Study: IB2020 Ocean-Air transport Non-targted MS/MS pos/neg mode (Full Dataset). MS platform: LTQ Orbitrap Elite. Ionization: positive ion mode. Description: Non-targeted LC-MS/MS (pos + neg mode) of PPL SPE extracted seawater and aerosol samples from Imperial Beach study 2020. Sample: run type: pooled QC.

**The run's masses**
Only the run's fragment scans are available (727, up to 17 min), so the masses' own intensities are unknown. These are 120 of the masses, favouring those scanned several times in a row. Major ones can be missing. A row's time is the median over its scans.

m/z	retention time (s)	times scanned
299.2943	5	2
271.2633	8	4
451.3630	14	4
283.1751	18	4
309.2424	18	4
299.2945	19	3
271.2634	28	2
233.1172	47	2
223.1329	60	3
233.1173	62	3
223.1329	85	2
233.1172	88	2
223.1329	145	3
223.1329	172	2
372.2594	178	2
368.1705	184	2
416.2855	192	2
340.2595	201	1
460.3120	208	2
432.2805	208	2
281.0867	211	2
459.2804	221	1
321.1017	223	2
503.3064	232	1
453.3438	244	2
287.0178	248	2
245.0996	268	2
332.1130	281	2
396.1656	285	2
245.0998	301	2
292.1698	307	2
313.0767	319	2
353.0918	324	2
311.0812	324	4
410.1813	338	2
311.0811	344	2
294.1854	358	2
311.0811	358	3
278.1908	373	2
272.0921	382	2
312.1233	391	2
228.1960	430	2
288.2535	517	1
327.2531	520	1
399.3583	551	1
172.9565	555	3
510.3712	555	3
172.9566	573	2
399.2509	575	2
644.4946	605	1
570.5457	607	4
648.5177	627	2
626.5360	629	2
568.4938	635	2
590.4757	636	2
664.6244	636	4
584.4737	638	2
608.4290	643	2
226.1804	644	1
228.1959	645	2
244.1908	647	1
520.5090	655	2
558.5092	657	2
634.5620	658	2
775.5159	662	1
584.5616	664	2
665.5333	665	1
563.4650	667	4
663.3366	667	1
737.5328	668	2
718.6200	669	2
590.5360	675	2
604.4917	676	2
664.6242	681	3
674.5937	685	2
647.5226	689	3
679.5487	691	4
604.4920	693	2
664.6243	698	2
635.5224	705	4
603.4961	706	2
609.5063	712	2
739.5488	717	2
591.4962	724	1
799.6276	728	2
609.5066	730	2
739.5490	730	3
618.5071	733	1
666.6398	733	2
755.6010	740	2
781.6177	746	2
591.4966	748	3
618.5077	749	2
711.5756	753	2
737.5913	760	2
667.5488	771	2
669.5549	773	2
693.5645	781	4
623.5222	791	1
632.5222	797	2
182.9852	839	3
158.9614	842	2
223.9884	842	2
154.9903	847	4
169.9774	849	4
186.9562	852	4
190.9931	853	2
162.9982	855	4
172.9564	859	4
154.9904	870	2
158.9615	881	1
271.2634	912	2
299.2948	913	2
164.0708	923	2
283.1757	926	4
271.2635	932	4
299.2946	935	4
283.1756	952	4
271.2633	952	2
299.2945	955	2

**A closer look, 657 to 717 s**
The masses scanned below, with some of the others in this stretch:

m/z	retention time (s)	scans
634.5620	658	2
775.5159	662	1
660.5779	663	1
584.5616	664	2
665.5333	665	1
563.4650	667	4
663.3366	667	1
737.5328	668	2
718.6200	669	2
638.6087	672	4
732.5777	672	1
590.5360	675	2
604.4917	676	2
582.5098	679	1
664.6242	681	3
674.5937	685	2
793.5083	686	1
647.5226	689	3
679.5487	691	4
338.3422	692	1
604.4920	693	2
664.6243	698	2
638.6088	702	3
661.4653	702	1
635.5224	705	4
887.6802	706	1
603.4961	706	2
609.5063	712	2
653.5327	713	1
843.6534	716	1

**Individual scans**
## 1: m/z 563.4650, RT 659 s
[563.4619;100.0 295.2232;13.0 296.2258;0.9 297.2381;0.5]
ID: C33H64NaO5+; most likely C33H64O5 as [M+Na]+. No structure assigned. This ion alone may not settle the call.
Fragment ions: 295.2232 C16H32NaO3+; 563.4619 C33H64NaO5+ (precursor)

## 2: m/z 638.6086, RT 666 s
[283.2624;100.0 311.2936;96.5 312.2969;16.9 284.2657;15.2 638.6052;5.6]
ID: Ion formula probably C40H80NO4+.
Fragment ions: 283.2624 C18H35O2+; 311.2936 C20H39O2+; 638.6052 C40H80NO4+ (precursor)

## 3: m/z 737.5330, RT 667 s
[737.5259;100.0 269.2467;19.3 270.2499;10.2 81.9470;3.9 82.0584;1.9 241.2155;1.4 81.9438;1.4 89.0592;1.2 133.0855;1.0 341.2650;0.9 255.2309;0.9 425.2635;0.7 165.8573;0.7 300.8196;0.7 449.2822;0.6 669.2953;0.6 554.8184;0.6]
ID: By mass alone: 133.0855 C6H13O3+, 89.0592 C4H9O2+. No formula scored well. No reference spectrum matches.

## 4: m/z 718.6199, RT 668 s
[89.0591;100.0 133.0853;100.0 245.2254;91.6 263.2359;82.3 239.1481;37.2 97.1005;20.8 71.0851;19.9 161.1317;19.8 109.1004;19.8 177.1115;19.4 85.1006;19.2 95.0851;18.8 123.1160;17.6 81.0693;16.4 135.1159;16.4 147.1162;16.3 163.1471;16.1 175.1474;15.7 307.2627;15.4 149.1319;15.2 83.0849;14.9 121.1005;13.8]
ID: By mass alone: 163.1471 C12H19+, 161.1317 C12H17+, 149.1319 C11H17+, 147.1162 C11H15+, 135.1159 C10H15+, 133.0853 C6H13O3+, 123.1160 C9H15+, 121.1005 C9H13+, 109.1004 C8H13+, 97.1005 C7H13+, 95.0851 C7H11+, 89.0591 C4H9O2+, 85.1006 C6H13+, 83.0849 C6H11+, 81.0693 C6H9+, 71.0851 C5H11+. Often a marker: 133.0853 (polyethylene glycol unit), 89.0591 (polyethylene glycol unit); isomers are possible. No formula scored well. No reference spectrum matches.

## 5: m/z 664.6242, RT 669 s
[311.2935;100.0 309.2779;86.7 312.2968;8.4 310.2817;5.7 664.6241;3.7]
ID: Tentative formulas, best first: C42H82NO4+, score 0.89. Under C42H82NO4+: fragments: 311.2935 C20H39O2+, 309.2779 C20H37O2+. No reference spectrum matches.

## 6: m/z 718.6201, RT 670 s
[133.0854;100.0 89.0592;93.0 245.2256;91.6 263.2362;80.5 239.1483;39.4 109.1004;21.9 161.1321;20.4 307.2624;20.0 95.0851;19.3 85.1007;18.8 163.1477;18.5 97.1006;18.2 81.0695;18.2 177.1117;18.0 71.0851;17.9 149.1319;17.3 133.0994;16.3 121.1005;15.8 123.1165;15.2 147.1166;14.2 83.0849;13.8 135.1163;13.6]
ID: By mass alone: 163.1477 C12H19+, 161.1321 C12H17+, 149.1319 C11H17+, 147.1166 C11H15+, 135.1163 C10H15+, 133.0854 C6H13O3+, 123.1165 C9H15+, 121.1005 C9H13+, 109.1004 C8H13+, 97.1006 C7H13+, 95.0851 C7H11+, 89.0592 C4H9O2+, 85.1007 C6H13+, 83.0849 C6H11+, 81.0695 C6H9+, 71.0851 C5H11+. Often a marker: 133.0854 (polyethylene glycol unit), 89.0592 (polyethylene glycol unit); isomers are possible. No formula scored well. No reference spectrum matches.

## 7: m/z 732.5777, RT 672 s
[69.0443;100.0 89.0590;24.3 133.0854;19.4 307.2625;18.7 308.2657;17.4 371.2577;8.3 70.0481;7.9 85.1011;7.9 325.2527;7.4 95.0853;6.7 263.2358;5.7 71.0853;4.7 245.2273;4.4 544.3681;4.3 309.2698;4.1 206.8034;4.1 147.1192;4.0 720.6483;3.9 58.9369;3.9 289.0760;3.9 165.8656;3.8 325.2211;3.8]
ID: By mass alone: 133.0854 C6H13O3+, 95.0853 C7H11+, 89.0590 C4H9O2+, 85.1011 C6H13+, 69.0443 C3H5N2+. Often a marker: 133.0854 (polyethylene glycol unit), 89.0590 (polyethylene glycol unit); isomers are possible. No formula scored well. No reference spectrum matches.

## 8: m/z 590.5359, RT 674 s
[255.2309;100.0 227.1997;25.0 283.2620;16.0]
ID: C34H72NO6+; most likely C34H68O6 as [M+NH4]+. No structure assigned.
Fragment ions: 227.1997 C14H27O2+; 255.2309 C16H31O2+; 283.2620 C18H35O2+
Structure candidates for C34H68O6 [M+NH4]+, most likely first: 0.09 CCCCCCCCCCCCCC(=O)OCCOCCOCCOCCOCCCCCCCCCCCC (in silico); 0.03 dodecyl 4-[2-[2-(2-dodecoxyethoxy)ethoxy]ethoxy]butanoate, CCCCCCCCCCCCOCCOCCOCCOCCCC(=O)OCCCCCCCCCCCC; 0.88 something else

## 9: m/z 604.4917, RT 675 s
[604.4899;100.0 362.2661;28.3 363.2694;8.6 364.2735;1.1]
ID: C35H67NNaO5+; most likely C35H67NO5 as [M+Na]+. No structure assigned.

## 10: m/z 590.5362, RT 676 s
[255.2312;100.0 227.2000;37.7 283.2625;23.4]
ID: C34H72NO6+; most likely C34H68O6 as [M+NH4]+. No structure assigned.
Fragment ions: 227.2000 C14H27O2+; 255.2312 C16H31O2+; 283.2625 C18H35O2+
Structure candidates for C34H68O6 [M+NH4]+, most likely first: 0.09 CCCCCCCCCCCCCC(=O)OCCOCCOCCOCCOCCCCCCCCCCCC (in silico); 0.03 dodecyl 4-[2-[2-(2-dodecoxyethoxy)ethoxy]ethoxy]butanoate, CCCCCCCCCCCCOCCOCCOCCOCCCC(=O)OCCCCCCCCCCCC; 0.88 something else

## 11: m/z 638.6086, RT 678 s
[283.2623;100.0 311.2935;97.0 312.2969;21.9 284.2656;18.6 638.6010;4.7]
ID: Ion formula probably C40H80NO4+.
Fragment ions: 283.2623 C18H35O2+; 311.2935 C20H39O2+; 638.6010 C40H80NO4+ (precursor)

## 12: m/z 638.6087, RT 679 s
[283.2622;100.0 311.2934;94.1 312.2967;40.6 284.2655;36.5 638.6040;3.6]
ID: Ion formula probably C40H80NO4+.
Fragment ions: 283.2622 C18H35O2+; 311.2934 C20H39O2+; 638.6040 C40H80NO4+ (precursor)

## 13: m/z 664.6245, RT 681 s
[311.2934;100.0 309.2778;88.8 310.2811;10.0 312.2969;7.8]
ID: Ion formula probably C42H82NO4+. This ion alone may not settle the call.
Fragment ions: 309.2778 C20H37O2+; 311.2934 C20H39O2+

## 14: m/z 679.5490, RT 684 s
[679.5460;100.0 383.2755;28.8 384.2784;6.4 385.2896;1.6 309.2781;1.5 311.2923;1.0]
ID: Tentative formulas, best first: C39H76NaO7+, score 0.27. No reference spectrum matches.

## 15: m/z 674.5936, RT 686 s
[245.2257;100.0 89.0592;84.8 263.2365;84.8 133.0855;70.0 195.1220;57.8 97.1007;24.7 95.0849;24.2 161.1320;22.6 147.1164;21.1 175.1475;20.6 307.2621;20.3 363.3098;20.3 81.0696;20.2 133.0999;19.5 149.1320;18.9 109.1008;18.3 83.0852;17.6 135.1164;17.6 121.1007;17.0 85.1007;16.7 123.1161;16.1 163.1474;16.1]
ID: By mass alone: 163.1474 C12H19+, 161.1320 C12H17+, 149.1320 C11H17+, 147.1164 C11H15+, 135.1164 C10H15+, 133.0855 C6H13O3+, 123.1161 C9H15+, 121.1007 C9H13+, 109.1008 C8H13+, 97.1007 C7H13+, 95.0849 C7H11+, 89.0592 C4H9O2+, 85.1007 C6H13+, 83.0852 C6H11+, 81.0696 C6H9+. Often a marker: 133.0855 (polyethylene glycol unit), 89.0592 (polyethylene glycol unit); isomers are possible. No formula scored well. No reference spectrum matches.

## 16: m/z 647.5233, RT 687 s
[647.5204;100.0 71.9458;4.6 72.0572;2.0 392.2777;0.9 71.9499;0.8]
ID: Ion formula probably C38H72NaO6+. This scan alone may not settle the call.

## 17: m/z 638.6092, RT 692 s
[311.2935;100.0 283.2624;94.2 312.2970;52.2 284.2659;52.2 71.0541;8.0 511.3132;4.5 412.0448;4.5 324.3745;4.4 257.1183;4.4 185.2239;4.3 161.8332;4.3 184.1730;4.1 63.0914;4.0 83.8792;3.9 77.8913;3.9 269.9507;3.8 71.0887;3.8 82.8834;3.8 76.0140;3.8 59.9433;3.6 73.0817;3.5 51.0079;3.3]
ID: Ion formula probably C40H80NO4+. This scan alone may not settle the call.
Fragment ions: 283.2624 C18H35O2+; 311.2935 C20H39O2+

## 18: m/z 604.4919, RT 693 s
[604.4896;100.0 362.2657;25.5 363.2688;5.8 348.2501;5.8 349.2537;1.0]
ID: C35H67NNaO5+; most likely C35H67NO5 as [M+Na]+. No structure assigned. Class: Carboxylic acids and derivatives.
Fragment ions: 348.2501 C19H35NNaO3+; 362.2657 C20H37NNaO3+; 604.4896 C35H67NNaO5+ (precursor)
Structure candidates for C35H67NO5 [M+Na]+, most likely first: 0.18 2-(9-pentadecanoyloxyoctadecanoylamino)acetic acid, CCCCCCCCCCCCCCC(=O)OC(CCCCCCCCC)CCCCCCCC(=O)NCC(=O)O; 0.03 CCCCCCCCCCCCCCCC(CC(=O)NCC(=O)O)OC(=O)CCCCCCCCCCCC(C)C (in silico); 0.03 COC(=O)CNC(=O)CC(CCCCCCCCCCCC(C)C)OC(=O)CCCCCCCCCCCC(C)C (in silico); 0.03 CC(C)CCCCCCCCCCCCC(CC(=O)NCC(=O)O)OC(=O)CCCCCCCCCCCC(C)C (in silico); 0.73 something else

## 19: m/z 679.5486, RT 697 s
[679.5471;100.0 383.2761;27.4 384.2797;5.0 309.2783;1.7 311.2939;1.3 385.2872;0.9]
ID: Tentative formulas, best first: C39H76NaO7+, score 0.29. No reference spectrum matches.

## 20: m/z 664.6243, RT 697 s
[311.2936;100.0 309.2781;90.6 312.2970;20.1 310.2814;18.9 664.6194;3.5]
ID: Tentative formulas, best first: C42H82NO4+, score 0.84. Under C42H82NO4+: assigned ions: 311.2936 C20H39O2+, 309.2781 C20H37O2+. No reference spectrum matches.

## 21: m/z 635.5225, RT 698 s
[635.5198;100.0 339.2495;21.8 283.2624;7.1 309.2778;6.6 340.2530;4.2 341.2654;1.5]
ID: Tentative formulas, best first: C37H72NaO6+, score 0.14. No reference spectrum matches.

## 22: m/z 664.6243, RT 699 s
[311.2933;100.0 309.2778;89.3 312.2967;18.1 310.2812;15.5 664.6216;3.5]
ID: Tentative formulas, best first: C42H82NO4+, score 0.84. Under C42H82NO4+: peaks explained: 311.2933 C20H39O2+, 309.2778 C20H37O2+. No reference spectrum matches.

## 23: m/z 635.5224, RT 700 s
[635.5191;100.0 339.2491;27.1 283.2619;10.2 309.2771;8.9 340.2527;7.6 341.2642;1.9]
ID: Tentative formulas, best first: C37H72NaO6+, score 0.17. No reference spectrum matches.

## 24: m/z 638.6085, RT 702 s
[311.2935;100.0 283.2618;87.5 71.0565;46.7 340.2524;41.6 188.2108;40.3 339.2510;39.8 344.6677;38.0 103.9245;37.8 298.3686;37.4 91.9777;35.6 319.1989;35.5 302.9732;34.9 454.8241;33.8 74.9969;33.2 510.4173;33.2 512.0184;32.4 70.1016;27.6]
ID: Ion formula probably C40H80NO4+.

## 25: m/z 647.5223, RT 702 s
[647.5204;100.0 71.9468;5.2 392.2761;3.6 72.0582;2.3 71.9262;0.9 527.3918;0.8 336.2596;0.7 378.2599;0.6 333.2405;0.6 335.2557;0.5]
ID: Ion formula probably C38H72NaO6+. This scan alone may not settle the call.

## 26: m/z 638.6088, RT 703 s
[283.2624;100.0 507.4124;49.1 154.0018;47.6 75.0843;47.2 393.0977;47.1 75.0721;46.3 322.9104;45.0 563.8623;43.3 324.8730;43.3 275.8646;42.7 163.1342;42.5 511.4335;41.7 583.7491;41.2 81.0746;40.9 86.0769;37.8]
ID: Ion formula probably C40H80NO4+.

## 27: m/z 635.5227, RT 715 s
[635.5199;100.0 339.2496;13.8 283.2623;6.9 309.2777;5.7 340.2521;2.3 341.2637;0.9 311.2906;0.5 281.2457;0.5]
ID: Tentative formulas, best first: C37H72NaO6+, score 0.18. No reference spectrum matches.

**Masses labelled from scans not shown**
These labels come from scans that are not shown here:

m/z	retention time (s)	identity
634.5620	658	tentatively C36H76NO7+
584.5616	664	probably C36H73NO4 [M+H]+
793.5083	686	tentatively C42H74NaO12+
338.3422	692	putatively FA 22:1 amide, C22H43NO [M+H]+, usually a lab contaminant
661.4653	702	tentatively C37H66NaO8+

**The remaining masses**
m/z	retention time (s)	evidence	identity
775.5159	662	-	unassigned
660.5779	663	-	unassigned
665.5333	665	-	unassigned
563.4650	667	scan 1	probably C33H64O5 [M+Na]+
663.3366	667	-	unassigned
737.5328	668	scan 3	unassigned
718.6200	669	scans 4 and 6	unassigned
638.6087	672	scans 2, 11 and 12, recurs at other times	tentatively C40H80NO4+ (perhaps background, or a peak's tail)
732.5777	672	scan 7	unassigned
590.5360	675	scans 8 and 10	probably C34H68O6 [M+NH4]+
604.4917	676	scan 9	probably C35H67NO5 [M+Na]+
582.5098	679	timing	probably [M+H]+ of the molecule that gives 604.4917 (C35H67NO5)
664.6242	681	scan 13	tentatively C42H82NO4+
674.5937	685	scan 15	unassigned
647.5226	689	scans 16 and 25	tentatively C38H72NaO6+
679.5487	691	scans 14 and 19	unassigned
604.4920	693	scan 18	probably C35H67NO5 [M+Na]+
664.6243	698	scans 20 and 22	unassigned
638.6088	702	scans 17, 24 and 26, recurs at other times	tentatively C40H80NO4+ (perhaps background, or a peak's tail)
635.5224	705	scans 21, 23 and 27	unassigned
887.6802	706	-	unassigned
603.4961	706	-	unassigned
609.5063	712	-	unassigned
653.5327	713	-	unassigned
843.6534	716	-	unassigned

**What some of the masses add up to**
- At 676 s, 2 masses probably come from one molecule, C35H67NO5: 604.4917 [M+Na]+ and 582.5098 [M+H]+.